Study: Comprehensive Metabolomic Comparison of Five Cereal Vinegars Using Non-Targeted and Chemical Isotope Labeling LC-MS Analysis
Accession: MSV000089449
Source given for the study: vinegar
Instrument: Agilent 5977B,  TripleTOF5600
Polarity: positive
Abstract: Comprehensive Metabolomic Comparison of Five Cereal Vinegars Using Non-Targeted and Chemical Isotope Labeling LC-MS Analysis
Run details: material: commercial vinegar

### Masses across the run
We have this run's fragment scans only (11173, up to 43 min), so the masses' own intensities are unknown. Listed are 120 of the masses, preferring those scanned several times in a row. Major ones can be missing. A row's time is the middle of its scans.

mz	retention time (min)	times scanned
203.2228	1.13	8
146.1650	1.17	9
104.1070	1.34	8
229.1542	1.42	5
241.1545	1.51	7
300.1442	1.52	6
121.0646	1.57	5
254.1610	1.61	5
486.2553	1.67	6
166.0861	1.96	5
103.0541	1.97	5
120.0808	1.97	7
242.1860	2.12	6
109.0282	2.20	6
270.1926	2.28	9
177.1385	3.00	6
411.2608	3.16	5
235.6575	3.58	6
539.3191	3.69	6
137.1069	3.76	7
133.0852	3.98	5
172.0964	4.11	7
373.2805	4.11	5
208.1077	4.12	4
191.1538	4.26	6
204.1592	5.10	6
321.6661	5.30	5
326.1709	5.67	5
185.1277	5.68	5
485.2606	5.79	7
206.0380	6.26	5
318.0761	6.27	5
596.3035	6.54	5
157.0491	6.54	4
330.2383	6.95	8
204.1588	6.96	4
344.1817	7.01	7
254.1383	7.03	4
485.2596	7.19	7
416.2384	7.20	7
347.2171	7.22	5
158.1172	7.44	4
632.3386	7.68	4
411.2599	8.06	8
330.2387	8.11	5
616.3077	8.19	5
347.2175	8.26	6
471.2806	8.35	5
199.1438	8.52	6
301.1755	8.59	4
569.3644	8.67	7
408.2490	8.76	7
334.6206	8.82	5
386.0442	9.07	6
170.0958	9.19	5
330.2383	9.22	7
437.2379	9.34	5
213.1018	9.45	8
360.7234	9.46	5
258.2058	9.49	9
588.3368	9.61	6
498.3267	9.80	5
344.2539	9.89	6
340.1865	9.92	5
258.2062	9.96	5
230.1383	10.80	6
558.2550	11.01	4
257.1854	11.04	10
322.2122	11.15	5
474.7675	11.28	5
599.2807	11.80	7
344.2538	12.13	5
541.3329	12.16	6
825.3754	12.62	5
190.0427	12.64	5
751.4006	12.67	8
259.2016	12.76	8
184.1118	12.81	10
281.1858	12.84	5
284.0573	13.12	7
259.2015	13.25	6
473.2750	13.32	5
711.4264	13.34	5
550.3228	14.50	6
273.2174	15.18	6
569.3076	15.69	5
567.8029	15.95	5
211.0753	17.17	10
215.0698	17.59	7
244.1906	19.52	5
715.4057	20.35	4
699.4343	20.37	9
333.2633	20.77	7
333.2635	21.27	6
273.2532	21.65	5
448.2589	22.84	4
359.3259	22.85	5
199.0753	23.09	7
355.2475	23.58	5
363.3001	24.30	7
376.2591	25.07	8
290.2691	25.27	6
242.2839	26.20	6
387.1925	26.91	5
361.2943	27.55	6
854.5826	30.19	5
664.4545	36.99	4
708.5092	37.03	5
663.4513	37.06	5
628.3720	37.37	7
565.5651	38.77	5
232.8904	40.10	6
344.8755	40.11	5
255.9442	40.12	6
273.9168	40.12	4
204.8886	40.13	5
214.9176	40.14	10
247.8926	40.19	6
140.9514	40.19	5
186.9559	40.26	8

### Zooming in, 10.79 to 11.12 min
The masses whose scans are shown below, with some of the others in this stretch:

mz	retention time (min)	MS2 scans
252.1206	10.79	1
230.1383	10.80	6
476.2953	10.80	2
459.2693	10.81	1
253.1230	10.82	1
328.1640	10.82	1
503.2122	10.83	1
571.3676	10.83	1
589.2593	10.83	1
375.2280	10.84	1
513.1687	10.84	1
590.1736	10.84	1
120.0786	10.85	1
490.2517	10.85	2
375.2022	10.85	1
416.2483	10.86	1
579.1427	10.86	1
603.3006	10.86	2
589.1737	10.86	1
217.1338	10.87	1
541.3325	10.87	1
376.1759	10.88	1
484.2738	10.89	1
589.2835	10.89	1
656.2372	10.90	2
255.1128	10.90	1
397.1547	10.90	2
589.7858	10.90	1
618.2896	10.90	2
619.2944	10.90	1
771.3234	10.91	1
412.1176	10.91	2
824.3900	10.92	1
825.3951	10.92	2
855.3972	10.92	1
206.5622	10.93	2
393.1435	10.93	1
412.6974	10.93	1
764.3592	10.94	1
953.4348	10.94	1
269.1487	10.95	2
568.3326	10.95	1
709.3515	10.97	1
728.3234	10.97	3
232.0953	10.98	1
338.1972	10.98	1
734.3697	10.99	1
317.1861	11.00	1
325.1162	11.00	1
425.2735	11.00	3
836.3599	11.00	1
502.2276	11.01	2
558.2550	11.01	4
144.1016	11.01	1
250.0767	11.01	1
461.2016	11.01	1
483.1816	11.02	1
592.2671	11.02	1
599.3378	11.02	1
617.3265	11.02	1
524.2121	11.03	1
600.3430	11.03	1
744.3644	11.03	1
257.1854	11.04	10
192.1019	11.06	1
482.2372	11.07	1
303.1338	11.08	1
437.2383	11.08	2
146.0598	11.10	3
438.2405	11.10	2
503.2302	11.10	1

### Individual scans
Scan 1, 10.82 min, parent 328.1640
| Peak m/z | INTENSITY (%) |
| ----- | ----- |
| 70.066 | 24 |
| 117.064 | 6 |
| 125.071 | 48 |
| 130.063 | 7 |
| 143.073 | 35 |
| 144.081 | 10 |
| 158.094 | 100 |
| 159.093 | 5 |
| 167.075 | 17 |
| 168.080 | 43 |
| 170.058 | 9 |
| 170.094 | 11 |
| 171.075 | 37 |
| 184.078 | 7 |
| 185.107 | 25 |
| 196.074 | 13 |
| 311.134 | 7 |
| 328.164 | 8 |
C18H22N3O3+; most likely C18H21N3O3 as [M+H]+. No structure assigned. Estimated probability 0.97. Likely class: Harmala alkaloids.
Peaks: 328.164 = C18H22N3O3+ (precursor); 185.107 = C12H13N2+ (loss of C6H9NO3); 168.080 = C12H10N+ (loss of C6H12N2O3); 144.081 = C10H10N+ (loss of C8H12N2O3); 143.073 = C10H9N+•; 125.071 = C6H9N2O+; 70.066 = C4H8N+
Possible structures for C18H21N3O3 [M+H]+ (probability): CC1NC(C(=O)N2CCCC2C(=O)O)Cc2c1[nH]c1ccccc21 (in silico), p=0.17; something else, p=0.83

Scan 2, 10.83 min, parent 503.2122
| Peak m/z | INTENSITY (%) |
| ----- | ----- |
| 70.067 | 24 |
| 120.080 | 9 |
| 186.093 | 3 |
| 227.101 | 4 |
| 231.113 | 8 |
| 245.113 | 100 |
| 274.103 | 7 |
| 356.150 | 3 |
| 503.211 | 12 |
C24H31N4O8+; most likely C24H30N4O8 as [M+H]+. No structure assigned. Estimated probability 0.98.
Peaks: 503.211 = C24H31N4O8+ (precursor); 274.103 = C10H16N3O6+; 245.113 = C10H17N2O5+; 231.113 = C13H15N2O2+; 120.080 = C8H10N+
Possible structures for C24H30N4O8 [M+H]+ (probability): O=C(O)CCC(NC(=O)C1CCCN1C(=O)C(Cc1ccccc1)NC(=O)C1CCC(=O)N1)C(=O)O (in silico), p=0.11; COC(=O)C(CC(=O)O)NC(=O)C1CCCN1C(=O)C(Cc1ccccc1)NC(=O)C1CCC(=O)N1 (in silico), p=0.04; something else, p=0.85

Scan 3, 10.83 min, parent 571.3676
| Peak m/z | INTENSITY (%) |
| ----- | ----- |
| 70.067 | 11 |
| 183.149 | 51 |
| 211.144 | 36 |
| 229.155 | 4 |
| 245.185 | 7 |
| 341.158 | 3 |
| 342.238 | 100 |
C28H51N4O8+; most likely C28H50N4O8 as [M+H]+. No structure assigned. Estimated probability 0.96.
Peaks: 342.238 = C17H32N3O4+; 245.185 = C12H25N2O3+; 211.144 = C11H19N2O2+; 183.149 = C10H19N2O+

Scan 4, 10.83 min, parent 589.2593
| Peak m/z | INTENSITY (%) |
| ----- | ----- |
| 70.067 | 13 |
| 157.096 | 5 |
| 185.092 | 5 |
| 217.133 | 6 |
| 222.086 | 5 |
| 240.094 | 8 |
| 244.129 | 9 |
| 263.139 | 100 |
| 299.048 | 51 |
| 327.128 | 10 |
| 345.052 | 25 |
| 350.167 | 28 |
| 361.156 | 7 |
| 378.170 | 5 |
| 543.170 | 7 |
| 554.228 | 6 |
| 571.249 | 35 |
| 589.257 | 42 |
C27H37N6O9+; most likely C27H36N6O9 as [M+H]+. No structure assigned. Estimated probability 0.98. Likely class: Polypeptides.
Peaks: 589.257 = C27H37N6O9+ (precursor); 571.249 = C27H35N6O8+ (loss of H2O); 554.228 = C27H32N5O8+ (loss of H2O + NH3); 361.156 = C22H21N2O3+; 263.139 = C14H19N2O3+; 244.129 = C10H18N3O4+; 240.094 = C5H14N5O6+; 217.133 = C13H17N2O+; 185.092 = C8H13N2O3+
Possible structures for C27H36N6O9 [M+H]+ (probability): NC(=O)CCC(NC(=O)C1CCC(=O)N1)C(=O)NC(CO)C(=O)N1CCCC1C(=O)NC(Cc1ccccc1)C(=O)O (in silico), p=0.10; something else, p=0.90

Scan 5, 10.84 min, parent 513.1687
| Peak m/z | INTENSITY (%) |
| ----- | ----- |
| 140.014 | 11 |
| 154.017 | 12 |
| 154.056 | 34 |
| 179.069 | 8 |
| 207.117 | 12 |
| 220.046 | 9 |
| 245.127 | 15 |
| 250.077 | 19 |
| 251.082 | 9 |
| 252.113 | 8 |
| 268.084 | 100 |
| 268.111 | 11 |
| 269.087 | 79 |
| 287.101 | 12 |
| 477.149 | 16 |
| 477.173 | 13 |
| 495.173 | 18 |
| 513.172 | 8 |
Mass differences fit 2 H2O to 477.149.

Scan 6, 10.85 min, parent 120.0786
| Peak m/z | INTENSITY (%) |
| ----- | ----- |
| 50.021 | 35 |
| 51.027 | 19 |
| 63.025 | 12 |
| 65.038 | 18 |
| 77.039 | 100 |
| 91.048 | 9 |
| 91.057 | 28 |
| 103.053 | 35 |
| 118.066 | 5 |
Ion formula C8H10N+; adduct and structure open. Estimated probability 0.92.
Peaks: 103.053 = C8H7+ (loss of NH3); 77.039 = C6H5+ (loss of C2H5N); 65.038 = C5H5+ (loss of C3H5N)

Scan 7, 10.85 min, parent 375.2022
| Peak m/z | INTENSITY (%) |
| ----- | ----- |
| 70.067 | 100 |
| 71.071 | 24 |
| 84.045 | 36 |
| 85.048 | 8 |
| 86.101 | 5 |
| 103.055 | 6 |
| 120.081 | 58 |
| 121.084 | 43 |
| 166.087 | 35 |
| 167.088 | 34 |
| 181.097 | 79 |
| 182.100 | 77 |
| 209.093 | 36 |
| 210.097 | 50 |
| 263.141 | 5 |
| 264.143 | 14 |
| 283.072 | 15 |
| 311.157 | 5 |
Ion formula C19H27N4O4+; adduct and structure open. This ion alone may not settle the call. Estimated probability 0.92.
Peaks: 263.141 = C14H19N2O3+ (loss of C5H8N2O); 209.093 = C10H13N2O3+ (loss of C9H14N2O); 181.097 = C9H13N2O2+ (loss of C10H14N2O2); 166.087 = C9H12NO2+; 120.081 = C8H10N+; 103.055 = C8H7+; 84.045 = C4H6NO+

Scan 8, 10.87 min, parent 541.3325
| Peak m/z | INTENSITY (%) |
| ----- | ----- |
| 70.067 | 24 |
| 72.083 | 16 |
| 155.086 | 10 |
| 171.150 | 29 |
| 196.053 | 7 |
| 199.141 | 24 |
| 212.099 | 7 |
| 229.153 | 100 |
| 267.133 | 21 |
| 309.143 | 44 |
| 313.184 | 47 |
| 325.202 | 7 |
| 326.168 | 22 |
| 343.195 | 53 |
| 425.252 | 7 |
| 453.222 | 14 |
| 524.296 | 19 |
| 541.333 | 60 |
C25H45N6O7+; most likely C25H44N6O7 as [M+H]+. No structure assigned. Estimated probability 0.97.
Peaks: 541.333 = C25H45N6O7+ (precursor); 453.222 = C20H31N5O7+•; 343.195 = C10H27N6O7+ (loss of C15H18); 326.168 = C10H24N5O7+; 325.202 = C18H29O5+; 313.184 = C9H25N6O6+; 267.133 = C13H19N2O4+; 171.150 = C9H19N2O+; 155.086 = C12H11+

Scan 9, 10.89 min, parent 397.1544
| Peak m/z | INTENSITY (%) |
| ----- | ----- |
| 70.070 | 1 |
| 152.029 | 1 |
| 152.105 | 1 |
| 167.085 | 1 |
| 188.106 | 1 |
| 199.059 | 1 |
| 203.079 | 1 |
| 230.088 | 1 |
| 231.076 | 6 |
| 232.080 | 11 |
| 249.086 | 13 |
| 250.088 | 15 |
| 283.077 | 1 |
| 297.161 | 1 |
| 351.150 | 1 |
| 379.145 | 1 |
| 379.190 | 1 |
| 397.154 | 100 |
C19H23N3NaO5+; most likely C19H23N3O5 as [M+Na]+. No structure assigned. The selected precursor is its M+1 isotope peak. Estimated probability 0.87.

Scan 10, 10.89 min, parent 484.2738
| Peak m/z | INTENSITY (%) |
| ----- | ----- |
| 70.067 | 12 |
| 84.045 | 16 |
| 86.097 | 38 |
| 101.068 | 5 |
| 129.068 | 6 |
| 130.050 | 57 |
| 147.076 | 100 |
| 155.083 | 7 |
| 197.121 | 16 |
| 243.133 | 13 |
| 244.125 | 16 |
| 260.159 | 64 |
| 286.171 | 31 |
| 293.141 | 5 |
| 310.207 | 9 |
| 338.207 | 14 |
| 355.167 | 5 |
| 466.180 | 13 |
C22H38N5O7+; most likely C22H37N5O7 as [M+H]+. No structure assigned. Estimated probability 0.89.
Peaks: 355.167 = C20H23N2O4+; 338.207 = C17H28N3O4+ (loss of C5H10N2O3); 310.207 = C11H28N5O5+ (loss of C11H10O2); 286.171 = C8H24N5O6+ (loss of C14H14O); 260.159 = C11H22N3O4+; 244.125 = C5H18N5O6+; 197.121 = C14H15N+•; 147.076 = C5H11N2O3+; 130.050 = C5H8NO3+; 86.097 = C5H12N+; 84.045 = C4H6NO+
Possible structures for C22H37N5O7 [M+H]+ (probability): CCC(C)C(NC(=O)C1CCC(=O)N1)C(=O)NC(CC(C)C)C(=O)NC(CCC(N)=O)C(=O)O (in silico), p=0.09; CC(C)CC(NC(=O)C(CC(C)C)NC(=O)C1CCC(=O)N1)C(=O)NC(CCC(N)=O)C(=O)O (in silico), p=0.04; something else, p=0.87

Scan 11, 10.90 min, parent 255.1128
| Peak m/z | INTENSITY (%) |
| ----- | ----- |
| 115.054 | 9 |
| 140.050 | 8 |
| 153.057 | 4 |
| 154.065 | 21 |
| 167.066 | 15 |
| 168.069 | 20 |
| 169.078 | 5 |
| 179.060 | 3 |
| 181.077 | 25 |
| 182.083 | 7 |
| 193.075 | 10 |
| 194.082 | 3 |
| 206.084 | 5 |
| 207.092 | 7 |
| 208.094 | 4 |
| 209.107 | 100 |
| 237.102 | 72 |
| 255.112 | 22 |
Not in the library, but it fragments like 3-(9H-pyrido(3,4-b)indol-1-yl)propanoic acid (O=C(O)CCc1nccc2c1[nH]c1ccccc12) offset by +14.0157 = +CH2. So [M+H]+ of C15H14N2O2. Likely change: one more CH2 (methylated form or homolog). The formula is firmer than the structure.
Peaks: 255.112 = C15H15N2O2+ (precursor); 237.102 = C15H13N2O+ (loss of H2O); 209.107 = C14H13N2+ (loss of CH2O2); 207.092 = C14H11N2+ (loss of CH4O2); 193.075 = C13H9N2+ (loss of C2H6O2); 181.077 = C12H9N2+ (loss of C3H6O2); 169.078 = C11H9N2+ (loss of C4H6O2); 154.065 = C11H8N+ (loss of C4H7NO2); 140.050 = C10H6N+ (loss of C5H9NO2); 115.054 = C9H7+ (loss of C6H8N2O2)

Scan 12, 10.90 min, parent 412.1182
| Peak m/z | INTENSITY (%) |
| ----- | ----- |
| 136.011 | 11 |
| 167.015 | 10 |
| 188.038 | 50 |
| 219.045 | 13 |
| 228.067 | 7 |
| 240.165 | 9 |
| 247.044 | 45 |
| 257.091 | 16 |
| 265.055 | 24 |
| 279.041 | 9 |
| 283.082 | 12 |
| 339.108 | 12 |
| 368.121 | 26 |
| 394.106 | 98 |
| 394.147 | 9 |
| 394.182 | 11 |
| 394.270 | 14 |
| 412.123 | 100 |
Formula candidates: C17H22N3O7S+, score 0.11.

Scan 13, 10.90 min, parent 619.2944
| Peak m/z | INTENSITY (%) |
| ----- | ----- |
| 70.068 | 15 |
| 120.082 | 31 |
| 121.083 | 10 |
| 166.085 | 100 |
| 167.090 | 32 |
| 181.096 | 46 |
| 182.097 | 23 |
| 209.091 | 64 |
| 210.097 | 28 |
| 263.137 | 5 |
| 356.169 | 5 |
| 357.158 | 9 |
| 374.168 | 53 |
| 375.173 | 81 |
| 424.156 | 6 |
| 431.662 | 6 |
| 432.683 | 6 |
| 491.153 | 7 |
Best ion formula, uncertain: C33H40N5O7+. The selected precursor is its M+1 isotope peak. Estimated probability 0.74.

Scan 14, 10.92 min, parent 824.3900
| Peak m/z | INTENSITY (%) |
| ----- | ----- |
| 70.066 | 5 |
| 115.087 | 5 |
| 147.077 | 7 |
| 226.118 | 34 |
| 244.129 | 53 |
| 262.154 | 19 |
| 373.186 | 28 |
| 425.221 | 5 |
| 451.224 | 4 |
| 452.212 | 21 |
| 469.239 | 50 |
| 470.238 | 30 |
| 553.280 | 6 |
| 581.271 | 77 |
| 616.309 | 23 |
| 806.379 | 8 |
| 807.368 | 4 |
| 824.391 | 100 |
Mass differences fit H2O to 806.379. By mass alone: 115.087 C5H11N2O+, 70.066 C4H8N+.

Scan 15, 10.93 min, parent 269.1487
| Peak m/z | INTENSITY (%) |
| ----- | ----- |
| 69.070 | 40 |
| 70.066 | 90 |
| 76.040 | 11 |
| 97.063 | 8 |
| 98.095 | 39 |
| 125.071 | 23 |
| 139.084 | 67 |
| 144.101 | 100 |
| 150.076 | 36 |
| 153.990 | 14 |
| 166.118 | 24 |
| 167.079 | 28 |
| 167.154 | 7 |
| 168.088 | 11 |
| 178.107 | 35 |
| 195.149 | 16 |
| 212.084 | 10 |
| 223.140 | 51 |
C13H21N2O4+; most likely C13H20N2O4 as [M+H]+. No structure assigned. Estimated probability 0.95. Likely class: Carboxylic acids and derivatives.
Peaks: 195.149 = C11H19N2O+ (loss of C2H2O3); 178.107 = C7H16NO4+ (loss of C6H5N); 168.088 = C8H12N2O2+•; 167.154 = C10H19N2+ (loss of C3H2O4); 150.076 = C5H12NO4+ (loss of C8H9N); 144.101 = C7H14NO2+ (loss of C6H7NO2); 125.071 = C6H9N2O+ (loss of C7H12O3); 98.095 = C6H12N+ (loss of C7H9NO4); 76.040 = C2H6NO2+ (loss of C11H15NO2); 70.066 = C4H8N+ (loss of C9H13NO4); 69.070 = C5H9+

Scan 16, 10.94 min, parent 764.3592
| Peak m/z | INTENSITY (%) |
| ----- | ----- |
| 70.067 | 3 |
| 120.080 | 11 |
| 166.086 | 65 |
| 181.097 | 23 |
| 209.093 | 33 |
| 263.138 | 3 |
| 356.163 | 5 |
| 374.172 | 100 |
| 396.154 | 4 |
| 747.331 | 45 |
C38H50N7O10+; most likely C19H23N3O5 as [2M+NH4]+. No structure assigned. This ion alone may not settle the call. Estimated probability 0.90.
Peaks: 747.331 = C38H47N6O10+ (loss of NH3); 209.093 = C10H13N2O3+; 181.097 = C9H13N2O2+; 166.086 = C9H12NO2+; 120.080 = C8H10N+

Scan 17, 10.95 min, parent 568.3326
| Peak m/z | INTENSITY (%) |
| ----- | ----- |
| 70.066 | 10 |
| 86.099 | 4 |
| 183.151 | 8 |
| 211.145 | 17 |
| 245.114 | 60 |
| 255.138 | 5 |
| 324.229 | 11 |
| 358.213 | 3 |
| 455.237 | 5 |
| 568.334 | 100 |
C27H46N5O8+; most likely C27H45N5O8 as [M+H]+. No structure assigned. Estimated probability 0.95.
Peaks: 568.334 = C27H46N5O8+ (precursor); 455.237 = C22H35N2O8+ (loss of C5H11N3); 358.213 = C20H28N3O3+; 324.229 = C17H30N3O3+; 255.138 = C17H19O2+; 245.114 = C10H17N2O5+; 211.145 = C11H19N2O2+; 70.066 = C4H8N+

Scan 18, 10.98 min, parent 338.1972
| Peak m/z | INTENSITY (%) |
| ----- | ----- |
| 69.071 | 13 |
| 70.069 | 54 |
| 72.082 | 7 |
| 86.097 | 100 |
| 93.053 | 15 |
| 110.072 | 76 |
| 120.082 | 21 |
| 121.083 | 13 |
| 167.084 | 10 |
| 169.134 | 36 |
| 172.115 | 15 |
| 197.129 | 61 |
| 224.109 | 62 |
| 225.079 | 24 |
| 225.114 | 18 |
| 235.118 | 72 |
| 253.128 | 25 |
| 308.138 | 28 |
Best ion formula, uncertain: C17H26N3O4+. The selected precursor is its M+2 isotope peak.

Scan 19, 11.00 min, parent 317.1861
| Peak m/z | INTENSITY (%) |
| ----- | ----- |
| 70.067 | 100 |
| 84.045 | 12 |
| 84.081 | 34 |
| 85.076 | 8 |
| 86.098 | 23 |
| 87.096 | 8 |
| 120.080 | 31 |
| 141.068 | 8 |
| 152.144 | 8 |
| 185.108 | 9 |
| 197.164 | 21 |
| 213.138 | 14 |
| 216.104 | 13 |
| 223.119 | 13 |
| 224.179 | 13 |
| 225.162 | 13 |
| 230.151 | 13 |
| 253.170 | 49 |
Best ion formula, uncertain: C18H25N2O3+.

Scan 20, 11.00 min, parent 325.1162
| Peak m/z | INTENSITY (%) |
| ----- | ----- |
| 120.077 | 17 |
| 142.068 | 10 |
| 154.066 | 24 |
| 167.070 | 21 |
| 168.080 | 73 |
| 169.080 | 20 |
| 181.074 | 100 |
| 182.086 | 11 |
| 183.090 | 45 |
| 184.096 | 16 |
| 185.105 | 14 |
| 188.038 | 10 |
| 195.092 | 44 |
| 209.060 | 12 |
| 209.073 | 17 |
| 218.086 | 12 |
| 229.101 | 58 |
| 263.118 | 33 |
Mass differences fit C2H8NO4P to 184.096.

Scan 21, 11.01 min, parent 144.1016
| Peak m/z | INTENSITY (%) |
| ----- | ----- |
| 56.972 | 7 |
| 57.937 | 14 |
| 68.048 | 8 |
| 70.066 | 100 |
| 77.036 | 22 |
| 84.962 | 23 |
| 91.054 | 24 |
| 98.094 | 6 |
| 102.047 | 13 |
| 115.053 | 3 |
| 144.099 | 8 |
Ion formula C7H14NO2+; adduct and structure open. Estimated probability 0.96.
Peaks: 91.054 = C7H7+ (loss of 2 H2O + NH3); 70.066 = C4H8N+ (loss of C3H6O2); 68.048 = C4H6N+ (loss of C3H8O2)

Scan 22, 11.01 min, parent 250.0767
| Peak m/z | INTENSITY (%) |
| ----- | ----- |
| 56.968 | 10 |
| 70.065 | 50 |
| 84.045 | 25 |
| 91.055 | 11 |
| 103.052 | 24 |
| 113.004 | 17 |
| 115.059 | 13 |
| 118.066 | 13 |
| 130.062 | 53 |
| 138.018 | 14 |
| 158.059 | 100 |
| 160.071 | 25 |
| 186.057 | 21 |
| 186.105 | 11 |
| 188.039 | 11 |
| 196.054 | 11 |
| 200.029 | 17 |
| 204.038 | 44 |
By mass alone: 118.066 C8H8N+, 91.055 C7H7+, 84.045 C4H6NO+.

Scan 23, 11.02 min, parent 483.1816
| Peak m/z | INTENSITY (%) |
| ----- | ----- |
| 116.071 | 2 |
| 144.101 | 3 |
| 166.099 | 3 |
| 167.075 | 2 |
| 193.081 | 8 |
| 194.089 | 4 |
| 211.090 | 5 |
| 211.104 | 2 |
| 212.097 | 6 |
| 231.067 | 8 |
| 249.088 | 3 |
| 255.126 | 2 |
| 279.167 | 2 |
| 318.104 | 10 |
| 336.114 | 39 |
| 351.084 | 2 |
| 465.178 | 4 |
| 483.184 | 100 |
Best ion formula, uncertain: C22H28N4NaO7+. This ion alone may not settle the call.

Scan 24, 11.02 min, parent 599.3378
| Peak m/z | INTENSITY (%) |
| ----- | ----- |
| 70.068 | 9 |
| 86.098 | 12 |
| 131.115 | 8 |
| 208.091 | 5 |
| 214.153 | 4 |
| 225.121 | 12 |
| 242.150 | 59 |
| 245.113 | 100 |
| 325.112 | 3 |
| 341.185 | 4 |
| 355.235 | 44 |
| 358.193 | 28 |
C27H47N6O9+; most likely C27H46N6O9 as [M+H]+. No structure assigned. Estimated probability 0.98. Likely class: Polypeptides.
Peaks: 358.193 = C11H28N5O8+; 245.113 = C10H17N2O5+; 242.150 = C11H20N3O3+; 225.121 = C6H17N4O5+; 86.098 = C5H12N+

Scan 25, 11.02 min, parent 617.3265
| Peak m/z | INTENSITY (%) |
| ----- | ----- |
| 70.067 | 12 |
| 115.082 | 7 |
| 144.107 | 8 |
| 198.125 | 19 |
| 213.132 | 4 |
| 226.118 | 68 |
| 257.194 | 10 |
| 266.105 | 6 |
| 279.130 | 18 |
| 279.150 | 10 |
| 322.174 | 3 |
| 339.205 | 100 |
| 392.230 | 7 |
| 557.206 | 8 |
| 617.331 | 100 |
C30H45N6O8+; most likely C30H44N6O8 as [M+H]+. No structure assigned. Estimated probability 0.96. Likely class: Polypeptides.
Peaks: 617.331 = C30H45N6O8+ (precursor); 279.150 = C18H19N2O+; 279.130 = C9H19N4O6+; 266.105 = C14H12N5O+; 226.118 = C10H16N3O3+

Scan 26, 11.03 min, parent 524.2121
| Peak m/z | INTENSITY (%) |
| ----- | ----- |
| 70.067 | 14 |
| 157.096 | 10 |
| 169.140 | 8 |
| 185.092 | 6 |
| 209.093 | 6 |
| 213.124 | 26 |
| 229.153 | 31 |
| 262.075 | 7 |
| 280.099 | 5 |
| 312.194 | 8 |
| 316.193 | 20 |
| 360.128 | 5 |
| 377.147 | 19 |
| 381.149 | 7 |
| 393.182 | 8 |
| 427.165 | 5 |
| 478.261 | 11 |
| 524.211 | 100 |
C24H31N5NaO7+; most likely C24H31N5O7 as [M+Na]+. No structure assigned. This ion alone may not settle the call. Estimated probability 0.91.
Peaks: 524.211 = C24H31N5NaO7+ (precursor); 393.182 = C23H25N2O4+ (loss of CH6N3NaO3); 381.149 = C15H24N3NaO7+•; 316.193 = C19H26NO3+; 262.075 = C5H13N5NaO6+; 229.153 = C9H22N2NaO3+; 185.092 = C8H13N2O3+

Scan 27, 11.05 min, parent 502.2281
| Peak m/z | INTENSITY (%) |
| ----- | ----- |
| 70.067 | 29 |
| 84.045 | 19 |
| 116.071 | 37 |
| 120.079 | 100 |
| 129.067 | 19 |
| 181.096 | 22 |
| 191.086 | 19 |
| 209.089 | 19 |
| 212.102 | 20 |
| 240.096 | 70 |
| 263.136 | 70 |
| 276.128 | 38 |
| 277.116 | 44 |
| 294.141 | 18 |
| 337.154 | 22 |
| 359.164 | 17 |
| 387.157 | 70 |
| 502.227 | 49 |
Appears at about the same time as scan 26, and together they fit one molecule, C24H31N5O7, as [M+Na]+ there and [M+H]+ here. The ion is then C24H32N5O7+.
Peaks: 502.227 = C24H32N5O7+ (precursor); 387.157 = C20H23N2O6+ (loss of C4H9N3O); 359.164 = C22H21N3O2+•; 337.154 = C20H21N2O3+ (loss of C4H11N3O4); 294.141 = C9H20N5O6+; 276.128 = C18H16N2O+•; 263.136 = C9H19N4O5+; 212.102 = C9H14N3O3+; 209.089 = C5H13N4O5+; 191.086 = C15H11+; 129.067 = C5H9N2O2+; 116.071 = C5H10NO2+; 84.045 = C4H6NO+
Possible structures for C24H31N5O7 [M+H]+ (probability): NC(=O)CCC(NC(=O)C1CCC(=O)N1)C(=O)NC(Cc1ccccc1)C(=O)N1CCCC1C(=O)O (in silico), p=0.17; something else, p=0.83

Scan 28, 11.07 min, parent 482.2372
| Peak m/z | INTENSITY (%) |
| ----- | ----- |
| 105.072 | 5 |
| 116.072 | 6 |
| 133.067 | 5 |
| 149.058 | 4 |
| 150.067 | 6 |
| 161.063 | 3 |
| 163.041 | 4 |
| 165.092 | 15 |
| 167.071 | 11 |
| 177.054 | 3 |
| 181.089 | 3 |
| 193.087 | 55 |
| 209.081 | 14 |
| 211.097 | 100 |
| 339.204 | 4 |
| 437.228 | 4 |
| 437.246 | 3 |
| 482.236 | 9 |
C24H36NO9+; most likely C24H32O9 as [M+NH4]+. No structure assigned. Estimated probability 0.97.
Peaks: 482.236 = C24H36NO9+ (precursor); 211.097 = C11H15O4+; 209.081 = C11H13O4+; 193.087 = C11H13O3+; 167.071 = C9H11O3+; 165.092 = C10H13O2+

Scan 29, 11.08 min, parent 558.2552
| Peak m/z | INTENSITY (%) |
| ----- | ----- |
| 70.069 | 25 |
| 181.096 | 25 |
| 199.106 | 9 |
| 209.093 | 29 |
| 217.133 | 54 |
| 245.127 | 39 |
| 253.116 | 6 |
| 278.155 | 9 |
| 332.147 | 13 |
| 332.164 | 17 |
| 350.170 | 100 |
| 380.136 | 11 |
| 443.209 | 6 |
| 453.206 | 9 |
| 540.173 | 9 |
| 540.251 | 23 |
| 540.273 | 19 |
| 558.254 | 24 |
C27H36N5O8+; most likely C27H35N5O8 as [M+H]+. No structure assigned. Estimated probability 0.92. Likely class: Polypeptides.
Peaks: 558.254 = C27H36N5O8+ (precursor); 453.206 = C25H29N2O6+ (loss of C2H7N3O2); 332.164 = C22H22NO2+; 332.147 = C13H22N3O7+; 278.155 = C19H20NO+; 217.133 = C13H17N2O+; 209.093 = C10H13N2O3+
Possible structures for C27H35N5O8 [M+H]+ (probability): O=C1CCC(C(=O)N2CCCC2C(=O)N2CCCC2C(=O)NC(Cc2ccccc2)C(=O)NC(CO)C(=O)O)N1 (in silico), p=0.10; something else, p=0.90

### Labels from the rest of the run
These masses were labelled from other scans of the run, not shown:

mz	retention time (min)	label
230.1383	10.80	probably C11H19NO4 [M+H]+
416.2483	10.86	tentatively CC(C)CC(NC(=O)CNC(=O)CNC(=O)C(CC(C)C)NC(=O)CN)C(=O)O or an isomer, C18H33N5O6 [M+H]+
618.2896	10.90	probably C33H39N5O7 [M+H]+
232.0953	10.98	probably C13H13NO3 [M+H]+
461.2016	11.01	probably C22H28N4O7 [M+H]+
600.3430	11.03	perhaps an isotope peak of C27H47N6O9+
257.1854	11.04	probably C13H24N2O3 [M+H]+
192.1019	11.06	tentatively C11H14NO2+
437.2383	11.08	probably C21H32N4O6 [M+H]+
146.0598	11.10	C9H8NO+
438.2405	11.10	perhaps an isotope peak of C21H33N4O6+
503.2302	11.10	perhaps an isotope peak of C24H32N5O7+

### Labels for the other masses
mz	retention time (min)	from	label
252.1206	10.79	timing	probably [M+Na]+ of the molecule that gives 230.1383 (C11H19NO4)
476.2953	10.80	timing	probably [2M+NH4]+ of the molecule that gives 230.1383 (C11H19NO4)
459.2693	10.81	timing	probably [2M+H]+ of the molecule that gives 230.1383 (C11H19NO4)
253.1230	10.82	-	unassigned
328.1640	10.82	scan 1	probably C18H21N3O3 [M+H]+
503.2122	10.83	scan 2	probably C24H30N4O8 [M+H]+
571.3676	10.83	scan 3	probably C28H50N4O8 [M+H]+
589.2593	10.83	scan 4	probably C27H36N6O9 [M+H]+
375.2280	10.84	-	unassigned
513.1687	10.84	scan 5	unassigned
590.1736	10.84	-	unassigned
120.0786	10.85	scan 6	C8H10N+
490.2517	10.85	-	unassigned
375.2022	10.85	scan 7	probably C19H27N4O4+
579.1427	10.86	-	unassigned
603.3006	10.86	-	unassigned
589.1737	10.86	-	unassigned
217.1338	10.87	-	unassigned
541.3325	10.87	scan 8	probably C25H44N6O7 [M+H]+
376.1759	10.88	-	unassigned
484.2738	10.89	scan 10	probably C22H37N5O7 [M+H]+
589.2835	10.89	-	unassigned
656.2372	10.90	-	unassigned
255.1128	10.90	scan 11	probably C15H14N2O2 [M+H]+
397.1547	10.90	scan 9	perhaps an isotope peak of C19H23N3NaO5+
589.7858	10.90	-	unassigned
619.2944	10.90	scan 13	perhaps an isotope peak of C33H40N5O7+
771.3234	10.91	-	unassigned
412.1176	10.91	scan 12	unassigned
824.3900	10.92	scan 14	unassigned
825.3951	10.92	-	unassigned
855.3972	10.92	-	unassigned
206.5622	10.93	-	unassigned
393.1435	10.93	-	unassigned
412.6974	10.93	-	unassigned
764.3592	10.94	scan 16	probably C19H23N3O5 [2M+NH4]+
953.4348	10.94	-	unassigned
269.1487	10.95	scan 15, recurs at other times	probably C13H20N2O4 [M+H]+ (perhaps background, or a peak's tail)
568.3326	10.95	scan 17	probably C27H45N5O8 [M+H]+
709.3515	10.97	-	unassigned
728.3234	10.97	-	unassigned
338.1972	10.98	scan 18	perhaps an isotope peak of C17H26N3O4+
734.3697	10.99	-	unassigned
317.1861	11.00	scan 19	tentatively C18H25N2O3+
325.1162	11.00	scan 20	unassigned
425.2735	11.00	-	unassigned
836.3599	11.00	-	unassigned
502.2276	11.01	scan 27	probably C24H31N5O7 [M+H]+
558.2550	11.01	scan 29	probably C27H35N5O8 [M+H]+
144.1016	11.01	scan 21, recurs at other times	C7H14NO2+ (perhaps background, or a peak's tail)
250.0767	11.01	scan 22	unassigned
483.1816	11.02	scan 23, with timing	probably [M+Na]+ of the molecule that gives 461.2016 (C22H28N4O7)
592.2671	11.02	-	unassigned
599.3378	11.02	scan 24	probably C27H46N6O9 [M+H]+
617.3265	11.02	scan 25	probably C30H44N6O8 [M+H]+
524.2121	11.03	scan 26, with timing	probably [M+Na]+ of the molecule that gives 502.2276 (C24H31N5O7)
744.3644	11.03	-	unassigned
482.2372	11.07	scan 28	probably C24H32O9 [M+NH4]+
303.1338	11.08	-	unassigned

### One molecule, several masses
- At 10.80 min, 4 masses probably come from one molecule, C11H19NO4: 230.1383 [M+H]+, 252.1206 [M+Na]+, 459.2693 [2M+H]+ and 476.2953 [2M+NH4]+.
- At 11.01 min, 2 masses probably come from one molecule, C24H31N5O7: 502.2276 [M+H]+ and 524.2121 [M+Na]+.
- At 11.01 min, 2 masses probably come from one molecule, C22H28N4O7: 461.2016 [M+H]+ and 483.1816 [M+Na]+.